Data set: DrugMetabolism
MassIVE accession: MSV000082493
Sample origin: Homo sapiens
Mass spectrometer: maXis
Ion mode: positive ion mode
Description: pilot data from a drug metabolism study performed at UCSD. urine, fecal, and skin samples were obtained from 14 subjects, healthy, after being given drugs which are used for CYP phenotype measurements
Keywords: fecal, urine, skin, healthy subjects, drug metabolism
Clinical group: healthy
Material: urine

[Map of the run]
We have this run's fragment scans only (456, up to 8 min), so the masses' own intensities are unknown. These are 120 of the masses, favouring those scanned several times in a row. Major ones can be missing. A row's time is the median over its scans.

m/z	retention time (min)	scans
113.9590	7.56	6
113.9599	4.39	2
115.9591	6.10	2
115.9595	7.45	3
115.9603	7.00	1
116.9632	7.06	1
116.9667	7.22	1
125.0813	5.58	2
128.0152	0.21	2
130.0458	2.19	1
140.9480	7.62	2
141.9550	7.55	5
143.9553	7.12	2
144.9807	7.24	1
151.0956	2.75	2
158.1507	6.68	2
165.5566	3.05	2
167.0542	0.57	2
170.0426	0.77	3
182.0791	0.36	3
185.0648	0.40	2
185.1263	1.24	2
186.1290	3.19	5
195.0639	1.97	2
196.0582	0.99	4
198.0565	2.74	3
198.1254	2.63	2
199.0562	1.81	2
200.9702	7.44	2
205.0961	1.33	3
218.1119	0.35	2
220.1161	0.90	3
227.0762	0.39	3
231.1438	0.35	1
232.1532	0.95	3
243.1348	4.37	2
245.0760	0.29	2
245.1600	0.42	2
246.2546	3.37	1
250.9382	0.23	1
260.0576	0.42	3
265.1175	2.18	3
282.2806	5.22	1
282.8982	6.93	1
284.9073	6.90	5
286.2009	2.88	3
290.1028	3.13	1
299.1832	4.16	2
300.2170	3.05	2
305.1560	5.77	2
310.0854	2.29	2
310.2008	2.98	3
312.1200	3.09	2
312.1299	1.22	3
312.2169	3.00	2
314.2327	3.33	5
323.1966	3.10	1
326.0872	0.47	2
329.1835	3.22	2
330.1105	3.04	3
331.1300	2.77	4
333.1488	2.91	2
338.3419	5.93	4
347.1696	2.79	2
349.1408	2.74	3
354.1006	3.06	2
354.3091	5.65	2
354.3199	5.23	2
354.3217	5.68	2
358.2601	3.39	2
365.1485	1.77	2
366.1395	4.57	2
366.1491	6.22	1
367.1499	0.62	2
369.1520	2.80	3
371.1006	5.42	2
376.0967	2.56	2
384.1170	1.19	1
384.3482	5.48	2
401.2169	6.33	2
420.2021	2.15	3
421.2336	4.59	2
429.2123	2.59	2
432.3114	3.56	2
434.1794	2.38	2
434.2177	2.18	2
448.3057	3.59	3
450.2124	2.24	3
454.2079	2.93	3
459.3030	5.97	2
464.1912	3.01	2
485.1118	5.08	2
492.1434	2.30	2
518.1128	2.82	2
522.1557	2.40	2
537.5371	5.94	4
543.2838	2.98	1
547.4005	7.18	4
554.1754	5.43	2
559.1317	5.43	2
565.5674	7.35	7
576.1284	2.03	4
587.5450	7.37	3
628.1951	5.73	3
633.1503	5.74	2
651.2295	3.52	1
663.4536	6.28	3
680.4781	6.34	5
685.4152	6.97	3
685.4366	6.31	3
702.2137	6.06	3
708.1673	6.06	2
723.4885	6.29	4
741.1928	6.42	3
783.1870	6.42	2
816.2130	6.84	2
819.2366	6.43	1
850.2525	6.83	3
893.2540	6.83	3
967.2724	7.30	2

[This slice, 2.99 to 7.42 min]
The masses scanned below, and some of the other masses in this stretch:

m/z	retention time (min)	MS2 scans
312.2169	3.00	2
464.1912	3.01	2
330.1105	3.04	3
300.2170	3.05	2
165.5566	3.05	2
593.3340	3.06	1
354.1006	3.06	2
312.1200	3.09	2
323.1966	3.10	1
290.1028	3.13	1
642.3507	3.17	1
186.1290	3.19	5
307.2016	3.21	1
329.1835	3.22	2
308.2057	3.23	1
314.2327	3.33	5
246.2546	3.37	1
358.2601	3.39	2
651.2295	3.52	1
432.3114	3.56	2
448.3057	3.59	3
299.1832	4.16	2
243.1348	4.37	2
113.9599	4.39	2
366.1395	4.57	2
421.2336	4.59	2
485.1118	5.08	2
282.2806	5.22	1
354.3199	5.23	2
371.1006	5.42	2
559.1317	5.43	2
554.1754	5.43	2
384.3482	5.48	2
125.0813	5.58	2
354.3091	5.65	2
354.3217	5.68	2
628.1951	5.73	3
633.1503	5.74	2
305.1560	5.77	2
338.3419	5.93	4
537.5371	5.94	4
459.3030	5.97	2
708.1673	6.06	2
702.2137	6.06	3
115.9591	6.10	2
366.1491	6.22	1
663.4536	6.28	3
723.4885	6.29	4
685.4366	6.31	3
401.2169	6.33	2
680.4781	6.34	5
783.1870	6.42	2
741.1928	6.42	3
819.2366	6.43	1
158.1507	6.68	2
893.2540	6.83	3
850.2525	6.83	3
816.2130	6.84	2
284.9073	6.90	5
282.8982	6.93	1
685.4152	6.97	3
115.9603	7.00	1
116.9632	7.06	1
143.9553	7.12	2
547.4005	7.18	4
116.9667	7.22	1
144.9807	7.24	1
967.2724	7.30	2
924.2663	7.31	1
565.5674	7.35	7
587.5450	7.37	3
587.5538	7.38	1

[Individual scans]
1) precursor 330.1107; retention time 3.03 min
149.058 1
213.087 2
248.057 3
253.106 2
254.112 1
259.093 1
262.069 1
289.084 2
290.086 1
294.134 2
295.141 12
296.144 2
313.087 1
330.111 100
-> Ion formula probably C16H17ClN5O+.
Fragment ions:
149.058 C4H10ClN4+
248.057 C12H11ClN3O+ (loss of C4H6N2)
253.106 C14H13N4O+ (loss of C2H4ClN)
289.084 C14H14ClN4O+ (loss of C2H3N)
294.134 C16H16N5O+ (loss of HCl)
313.087 C16H14ClN4O+ (loss of NH3)
330.111 C16H17ClN5O+ (precursor)

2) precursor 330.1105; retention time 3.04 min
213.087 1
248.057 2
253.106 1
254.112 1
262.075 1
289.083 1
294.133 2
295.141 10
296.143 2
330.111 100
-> Ion formula probably C16H17ClN5O+.
Fragment ions:
248.057 C12H11ClN3O+ (loss of C4H6N2)
253.106 C14H13N4O+ (loss of C2H4ClN)
262.075 C13H13ClN3O+ (loss of C3H4N2)
289.083 C14H14ClN4O+ (loss of C2H3N)
294.133 C16H16N5O+ (loss of HCl)
330.111 C16H17ClN5O+ (precursor)

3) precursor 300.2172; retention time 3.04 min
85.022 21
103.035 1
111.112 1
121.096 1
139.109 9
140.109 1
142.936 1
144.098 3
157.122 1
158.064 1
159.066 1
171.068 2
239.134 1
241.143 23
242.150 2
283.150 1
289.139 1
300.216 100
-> Ion formula probably C16H30NO4+. A better scan would help confirm this.

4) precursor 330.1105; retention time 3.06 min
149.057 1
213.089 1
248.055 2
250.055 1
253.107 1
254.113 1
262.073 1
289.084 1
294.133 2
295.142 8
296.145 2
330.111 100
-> Ion formula probably C16H17ClN5O+.
Fragment ions:
149.057 C4H10ClN4+
248.055 C12H11ClN3O+ (loss of C4H6N2)
253.107 C14H13N4O+ (loss of C2H4ClN)
262.073 C13H13ClN3O+ (loss of C3H4N2)
289.084 C14H14ClN4O+ (loss of C2H3N)
294.133 C16H16N5O+ (loss of HCl)
330.111 C16H17ClN5O+ (precursor)

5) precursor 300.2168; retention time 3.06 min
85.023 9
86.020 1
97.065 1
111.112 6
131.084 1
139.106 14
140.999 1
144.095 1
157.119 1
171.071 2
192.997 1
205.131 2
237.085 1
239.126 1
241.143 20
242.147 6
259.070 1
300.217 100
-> Ion formula C16H30NO4+; adduct and structure open.

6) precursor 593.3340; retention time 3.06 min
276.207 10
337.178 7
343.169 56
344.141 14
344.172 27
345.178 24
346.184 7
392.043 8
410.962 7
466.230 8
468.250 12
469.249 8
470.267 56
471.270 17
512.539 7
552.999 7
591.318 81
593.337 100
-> Ion formula probably C33H45N4O6+.
Fragment ions:
276.207 C16H26N3O+
337.178 C22H25O3+
343.169 C24H23O2+
344.141 C21H18N3O2+
466.230 C26H32N3O5+
469.249 C30H33N2O3+
593.337 C33H45N4O6+ (precursor)
Candidates for C33H44N4O6 [M+H]+, with the chance of each:
Urobilinogen, CCC1=C(C)C(Cc2[nH]c(Cc3[nH]c(CC4NC(=O)C(C)=C4CC)c(C)c3CCC(=O)O)c(CCC(=O)O)c2C)NC1=O (0.46)
CCC1=C(C)C(CC2=C(C)C(CCC(=O)O)C(=Cc3[nH]c(C=C4N=C(O)C(C)C4CC)c(C)c3CCC(=O)O)N2)NC1=O (0.03)
something else (0.51)

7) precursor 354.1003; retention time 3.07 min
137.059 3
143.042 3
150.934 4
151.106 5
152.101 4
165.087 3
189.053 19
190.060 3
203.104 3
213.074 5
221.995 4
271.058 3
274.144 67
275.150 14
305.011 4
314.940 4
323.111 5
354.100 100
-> Likely formula C16H19NO6S ([M+H]+, ion C16H20NO6S+).
Fragment ions:
137.059 C8H9O2+
189.053 C11H9O3+
203.104 C13H15O2+
271.058 C15H11O5+
274.144 C16H20NO3+ (loss of SO3)
354.100 C16H20NO6S+ (precursor)
Candidates for C16H19NO6S [M+H]+, with the chance of each:
O=C(C=CC=Cc1ccc(OS(=O)(=O)O)c(O)c1)N1CCCCC1 (in silico) (0.08)
O=C(C=CC=Cc1ccc(O)c(OS(=O)(=O)O)c1)N1CCCCC1 (in silico) (0.07)
something else (0.85)

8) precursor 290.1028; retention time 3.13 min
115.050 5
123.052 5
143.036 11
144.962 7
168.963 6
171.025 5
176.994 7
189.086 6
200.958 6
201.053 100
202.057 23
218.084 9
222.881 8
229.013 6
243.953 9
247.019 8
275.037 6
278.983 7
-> Likely formula C15H15NO5 ([M+H]+, ion C15H16NO5+). A better scan would help confirm this.
Fragment ions:
201.053 C12H9O3+ (loss of C3H7NO2)
Candidates for C15H15NO5 [M+H]+, with the chance of each:
CC(NC(=O)C=CC=Cc1ccc2c(c1)OCO2)C(=O)O (0.19)
COC(=O)CNC(=O)C=CC=Cc1ccc2c(c1)OCO2 (0.13)
something else (0.68)

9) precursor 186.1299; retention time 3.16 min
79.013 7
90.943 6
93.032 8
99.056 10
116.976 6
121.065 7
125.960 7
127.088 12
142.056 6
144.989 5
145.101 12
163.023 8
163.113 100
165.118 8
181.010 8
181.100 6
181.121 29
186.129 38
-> No confident match or formula.

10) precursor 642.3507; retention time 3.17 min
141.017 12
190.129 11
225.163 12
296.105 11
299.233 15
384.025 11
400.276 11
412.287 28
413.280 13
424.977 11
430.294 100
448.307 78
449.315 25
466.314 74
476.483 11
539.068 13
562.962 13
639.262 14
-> Likely formula C32H51NO12 ([M+H]+, ion C32H52NO12+). A better scan would help confirm this.
Fragment ions:
141.017 C6H5O4+
225.163 C17H21+
296.105 C21H14NO+
299.233 C21H31O+
412.287 C19H42NO8+
413.280 C30H37O+
430.294 C26H40NO4+
448.307 C26H42NO5+
466.314 C26H44NO6+
Candidates for C32H51NO12 [M+H]+, with the chance of each:
CC(CCC(=O)NCC(=O)O)C1CCC2C3C(O)CC4CC(OC5OC(C(=O)O)C(O)C(O)C5O)CCC4(C)C3CC(O)C12C (0.25)
CC(CCC(=O)NCC(=O)O)C1CCC2C3CCC4CC(OC5OC(C(=O)O)C(O)C(O)C5O)CC(O)C4(C)C3CC(O)C12C (0.03)
something else (0.72)

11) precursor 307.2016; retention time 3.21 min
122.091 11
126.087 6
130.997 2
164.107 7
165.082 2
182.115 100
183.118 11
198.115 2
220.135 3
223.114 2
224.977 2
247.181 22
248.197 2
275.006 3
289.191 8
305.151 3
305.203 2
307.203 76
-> Likely formula C17H26N2O3 ([M+H]+, ion C17H27N2O3+).
Fragment ions:
164.107 C10H14NO+
182.115 C10H16NO2+
247.181 C15H23N2O+ (loss of C2H4O2)
289.191 C17H25N2O2+ (loss of H2O)
307.203 C17H27N2O3+ (precursor)

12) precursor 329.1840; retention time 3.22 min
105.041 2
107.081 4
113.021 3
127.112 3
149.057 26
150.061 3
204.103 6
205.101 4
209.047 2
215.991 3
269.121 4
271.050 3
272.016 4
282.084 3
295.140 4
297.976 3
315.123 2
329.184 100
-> Elutes with scan 11, and the two masses fit one molecule, C17H26N2O3, as [M+H]+ there and [M+Na]+ here. So this ion is probably C17H26N2NaO3+.
Fragment ions:
105.041 C4H6N2Na+
107.081 C3H11N2O2+
113.021 C3H6NaO3+
127.112 C8H15O+
149.057 C7H10NaO2+
204.103 C12H14NO2+
205.101 C16H13+
329.184 C17H26N2NaO3+ (precursor)

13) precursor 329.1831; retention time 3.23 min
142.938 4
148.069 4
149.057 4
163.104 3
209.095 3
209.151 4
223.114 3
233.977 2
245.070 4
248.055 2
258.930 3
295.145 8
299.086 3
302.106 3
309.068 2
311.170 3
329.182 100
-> Appears at about the same time as scan 11, and the two masses fit one molecule, C17H26N2O3, as [M+H]+ there and [M+Na]+ here. The ion is then C17H26N2NaO3+.

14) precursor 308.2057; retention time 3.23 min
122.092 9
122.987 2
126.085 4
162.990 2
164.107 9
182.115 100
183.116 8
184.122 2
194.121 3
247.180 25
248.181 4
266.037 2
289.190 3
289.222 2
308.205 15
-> Likely formula C17H26N2O3 ([M+H]+, ion C17H27N2O3+). The selected precursor is its M+1 isotope peak.

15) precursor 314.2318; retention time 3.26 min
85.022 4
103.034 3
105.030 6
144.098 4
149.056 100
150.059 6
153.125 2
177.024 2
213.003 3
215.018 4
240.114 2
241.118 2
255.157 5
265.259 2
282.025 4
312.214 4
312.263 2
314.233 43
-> Ion formula probably C17H32NO4+. A better scan would help confirm this. Much of the strong signal is not assigned to this ion.

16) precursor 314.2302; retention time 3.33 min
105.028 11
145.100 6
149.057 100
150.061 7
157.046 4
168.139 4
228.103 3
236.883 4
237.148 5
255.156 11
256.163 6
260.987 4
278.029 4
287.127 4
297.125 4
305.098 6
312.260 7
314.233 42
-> Ion formula probably C17H32NO4+. A better scan would help confirm this. Much of the strong signal is not assigned to this ion.

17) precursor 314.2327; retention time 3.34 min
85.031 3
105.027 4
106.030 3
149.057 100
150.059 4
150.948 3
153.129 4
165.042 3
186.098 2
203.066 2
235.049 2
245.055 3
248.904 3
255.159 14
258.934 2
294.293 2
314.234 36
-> Ion formula probably C17H32NO4+. A better scan would help confirm this. Much of the strong signal is not assigned to this ion.

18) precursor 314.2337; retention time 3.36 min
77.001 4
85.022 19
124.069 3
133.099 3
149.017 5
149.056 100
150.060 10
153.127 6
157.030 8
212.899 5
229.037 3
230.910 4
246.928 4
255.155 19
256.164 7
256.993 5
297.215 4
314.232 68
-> Ion formula C17H32NO4+; adduct and structure open. Much of the strong signal is not assigned to this ion.

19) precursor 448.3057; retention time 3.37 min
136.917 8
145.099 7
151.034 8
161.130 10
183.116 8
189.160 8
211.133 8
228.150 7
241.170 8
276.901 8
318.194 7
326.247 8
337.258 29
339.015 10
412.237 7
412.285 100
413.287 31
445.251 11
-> Ion formula C26H42NO5+; adduct and structure open.
Fragment ions:
145.099 C11H13+
183.116 C14H15+
211.133 C12H19O3+
326.247 C22H32NO+
412.285 C26H38NO3+ (loss of 2 H2O)

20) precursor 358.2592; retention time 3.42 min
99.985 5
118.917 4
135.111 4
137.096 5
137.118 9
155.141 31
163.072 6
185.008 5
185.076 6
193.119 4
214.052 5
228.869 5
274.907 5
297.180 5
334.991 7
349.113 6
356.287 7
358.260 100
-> Ion formula C19H36NO5+; adduct and structure open. A better scan would help confirm this.

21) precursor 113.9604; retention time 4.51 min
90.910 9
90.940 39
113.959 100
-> Likely inorganic or metal-containing ion. A better scan would help confirm this.

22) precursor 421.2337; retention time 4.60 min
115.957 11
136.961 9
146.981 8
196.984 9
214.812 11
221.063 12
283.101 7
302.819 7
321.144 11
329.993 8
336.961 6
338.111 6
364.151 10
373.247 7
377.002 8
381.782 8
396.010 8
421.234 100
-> Ion formula C18H39NaO7P+; adduct and structure open. A better scan would help confirm this.

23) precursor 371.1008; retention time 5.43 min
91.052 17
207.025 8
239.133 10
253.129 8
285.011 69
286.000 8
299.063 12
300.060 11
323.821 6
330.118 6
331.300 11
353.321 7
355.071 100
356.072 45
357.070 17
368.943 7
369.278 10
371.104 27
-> Likely siloxane background ion.

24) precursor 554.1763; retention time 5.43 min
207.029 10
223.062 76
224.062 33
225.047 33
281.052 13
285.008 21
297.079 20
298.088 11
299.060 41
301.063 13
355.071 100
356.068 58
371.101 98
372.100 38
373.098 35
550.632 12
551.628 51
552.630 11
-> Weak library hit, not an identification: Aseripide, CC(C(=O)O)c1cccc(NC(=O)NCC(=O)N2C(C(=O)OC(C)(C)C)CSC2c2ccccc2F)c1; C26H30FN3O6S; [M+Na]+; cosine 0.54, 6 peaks.

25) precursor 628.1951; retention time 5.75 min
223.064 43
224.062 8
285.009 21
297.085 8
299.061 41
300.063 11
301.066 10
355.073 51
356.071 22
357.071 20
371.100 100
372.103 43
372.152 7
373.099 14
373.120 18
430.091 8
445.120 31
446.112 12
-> Likely siloxane background ion.

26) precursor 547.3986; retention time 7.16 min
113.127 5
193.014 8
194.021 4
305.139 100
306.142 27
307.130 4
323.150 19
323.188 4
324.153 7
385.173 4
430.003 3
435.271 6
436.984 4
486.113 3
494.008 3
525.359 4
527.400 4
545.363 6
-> Likely formula C33H54O6 ([M+H]+, ion C33H55O6+).
Fragment ions:
193.014 C9H5O5+
305.139 C17H21O5+
323.150 C17H23O6+
435.271 C25H39O6+

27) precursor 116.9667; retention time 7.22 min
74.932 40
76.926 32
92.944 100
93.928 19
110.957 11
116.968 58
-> Likely inorganic or metal-containing ion.

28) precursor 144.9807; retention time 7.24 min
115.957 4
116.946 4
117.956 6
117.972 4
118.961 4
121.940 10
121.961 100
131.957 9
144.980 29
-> Ion formula probably C2H7ClO3P+. A better scan would help confirm this. Much of the strong signal is not assigned to this ion.

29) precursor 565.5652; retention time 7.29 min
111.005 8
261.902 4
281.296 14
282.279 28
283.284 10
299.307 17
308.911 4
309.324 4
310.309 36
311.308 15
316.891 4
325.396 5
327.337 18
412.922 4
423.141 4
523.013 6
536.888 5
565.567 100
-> Ion formula probably C36H73N2O2+.
Fragment ions:
281.296 C18H37N2+
282.279 C18H36NO+
299.307 C18H39N2O+
309.324 C20H41N2+
310.309 C20H40NO+
327.337 C20H43N2O+
565.567 C36H73N2O2+ (precursor)
Candidates for C36H72N2O2 [M+H]+, with the chance of each:
N-[2-(hexadecanoylamino)ethyl]octadecanamide, CCCCCCCCCCCCCCCCCC(=O)NCCNC(=O)CCCCCCCCCCCCCCC (0.39)
N-[4-(hexadecanoylamino)butyl]hexadecanamide, CCCCCCCCCCCCCCCC(=O)NCCCCNC(=O)CCCCCCCCCCCCCCC (0.06)
something else (0.55)

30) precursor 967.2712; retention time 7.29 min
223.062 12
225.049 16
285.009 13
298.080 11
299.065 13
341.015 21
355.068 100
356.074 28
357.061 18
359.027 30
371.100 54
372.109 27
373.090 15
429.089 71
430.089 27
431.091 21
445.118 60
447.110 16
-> Likely siloxane background ion. A better scan would help confirm this.

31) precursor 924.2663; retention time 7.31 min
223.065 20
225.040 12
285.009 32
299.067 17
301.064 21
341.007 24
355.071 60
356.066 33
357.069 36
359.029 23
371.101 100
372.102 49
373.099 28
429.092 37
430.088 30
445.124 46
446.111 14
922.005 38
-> Likely siloxane background ion. A better scan would help confirm this.

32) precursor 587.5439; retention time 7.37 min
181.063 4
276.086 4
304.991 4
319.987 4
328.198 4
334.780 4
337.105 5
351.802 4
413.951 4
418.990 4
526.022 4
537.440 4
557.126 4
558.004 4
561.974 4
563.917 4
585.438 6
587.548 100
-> Ion formula C36H72N2NaO2+; adduct and structure open. Another ion of the same compound would help confirm this.

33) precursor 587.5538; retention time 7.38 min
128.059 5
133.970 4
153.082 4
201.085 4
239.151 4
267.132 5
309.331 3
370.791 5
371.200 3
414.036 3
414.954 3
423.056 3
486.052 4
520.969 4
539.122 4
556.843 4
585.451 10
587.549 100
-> Ion formula C36H72N2NaO2+; adduct and structure open. Another ion of the same compound would help confirm this.

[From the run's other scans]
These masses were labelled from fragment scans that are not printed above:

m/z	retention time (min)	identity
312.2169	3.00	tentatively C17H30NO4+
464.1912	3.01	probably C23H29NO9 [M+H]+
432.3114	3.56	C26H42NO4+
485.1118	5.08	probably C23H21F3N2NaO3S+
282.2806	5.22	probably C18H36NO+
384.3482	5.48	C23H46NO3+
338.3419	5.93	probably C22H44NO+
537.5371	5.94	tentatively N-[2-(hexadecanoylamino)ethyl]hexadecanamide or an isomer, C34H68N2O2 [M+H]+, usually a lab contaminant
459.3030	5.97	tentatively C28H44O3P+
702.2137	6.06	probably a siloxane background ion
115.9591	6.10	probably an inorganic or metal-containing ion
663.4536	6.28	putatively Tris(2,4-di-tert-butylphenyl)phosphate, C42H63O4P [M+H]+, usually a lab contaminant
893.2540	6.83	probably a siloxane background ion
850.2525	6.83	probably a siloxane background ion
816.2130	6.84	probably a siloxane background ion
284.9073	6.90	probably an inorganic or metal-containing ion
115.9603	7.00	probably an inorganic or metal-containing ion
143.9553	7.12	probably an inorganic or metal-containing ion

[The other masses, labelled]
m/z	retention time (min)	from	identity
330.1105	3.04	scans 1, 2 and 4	tentatively C16H17ClN5O+
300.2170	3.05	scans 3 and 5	tentatively C16H30NO4+
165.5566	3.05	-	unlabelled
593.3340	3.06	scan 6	tentatively C33H45N4O6+
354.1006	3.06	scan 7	probably C16H19NO6S [M+H]+
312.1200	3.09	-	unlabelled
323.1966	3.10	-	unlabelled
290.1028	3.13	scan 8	probably C15H15NO5 [M+H]+
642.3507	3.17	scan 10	probably C32H51NO12 [M+H]+
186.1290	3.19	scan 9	unlabelled
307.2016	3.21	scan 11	probably C17H26N2O3 [M+H]+
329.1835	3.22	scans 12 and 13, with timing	probably [M+Na]+ of the molecule that gives 307.2016 (C17H26N2O3)
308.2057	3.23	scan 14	perhaps an isotope peak of C17H27N2O3+
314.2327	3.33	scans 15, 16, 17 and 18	tentatively C17H32NO4+ (the spectrum may be mixed)
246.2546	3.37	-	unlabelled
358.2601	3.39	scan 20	probably C19H36NO5+
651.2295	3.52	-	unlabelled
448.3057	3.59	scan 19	C26H42NO5+
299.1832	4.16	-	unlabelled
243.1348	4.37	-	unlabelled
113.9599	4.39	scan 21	probably an inorganic or metal-containing ion
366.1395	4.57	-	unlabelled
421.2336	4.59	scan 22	probably C18H39NaO7P+
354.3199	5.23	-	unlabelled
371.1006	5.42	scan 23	probably a siloxane background ion
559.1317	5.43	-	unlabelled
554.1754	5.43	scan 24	unlabelled
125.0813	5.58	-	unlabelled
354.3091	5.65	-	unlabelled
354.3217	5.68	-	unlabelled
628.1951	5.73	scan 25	probably a siloxane background ion
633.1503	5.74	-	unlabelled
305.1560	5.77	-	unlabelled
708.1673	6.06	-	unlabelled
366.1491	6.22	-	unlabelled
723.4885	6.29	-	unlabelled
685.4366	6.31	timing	probably [M+Na]+ of the molecule that gives 663.4536 (putatively Tris(2,4-di-tert-butylphenyl)phosphate), usually a lab contaminant
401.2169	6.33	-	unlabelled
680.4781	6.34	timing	probably [M+NH4]+ of the molecule that gives 663.4536 (putatively Tris(2,4-di-tert-butylphenyl)phosphate), usually a lab contaminant
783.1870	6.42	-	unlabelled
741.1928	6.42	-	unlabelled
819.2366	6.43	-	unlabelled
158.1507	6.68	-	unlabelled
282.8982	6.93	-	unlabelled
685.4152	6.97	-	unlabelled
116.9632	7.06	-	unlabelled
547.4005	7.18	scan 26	probably C33H54O6 [M+H]+
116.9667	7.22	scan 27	probably an inorganic or metal-containing ion
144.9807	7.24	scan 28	tentatively C2H7ClO3P+ (the spectrum may be mixed)
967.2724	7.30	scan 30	probably a siloxane background ion
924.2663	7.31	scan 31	probably a siloxane background ion
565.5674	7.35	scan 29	tentatively C36H73N2O2+
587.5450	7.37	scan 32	probably C36H72N2NaO2+
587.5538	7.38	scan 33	probably C36H72N2NaO2+

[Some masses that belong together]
- At 3.21 min, 2 masses probably come from one molecule, C17H26N2O3: 307.2016 [M+H]+ and 329.1835 [M+Na]+.
- At 6.28 min, 3 masses probably come from one molecule, putatively Tris(2,4-di-tert-butylphenyl)phosphate (C42H63O4P), usually a lab contaminant: 663.4536 [M+H]+, 685.4366 [M+Na]+ and 680.4781 [M+NH4]+.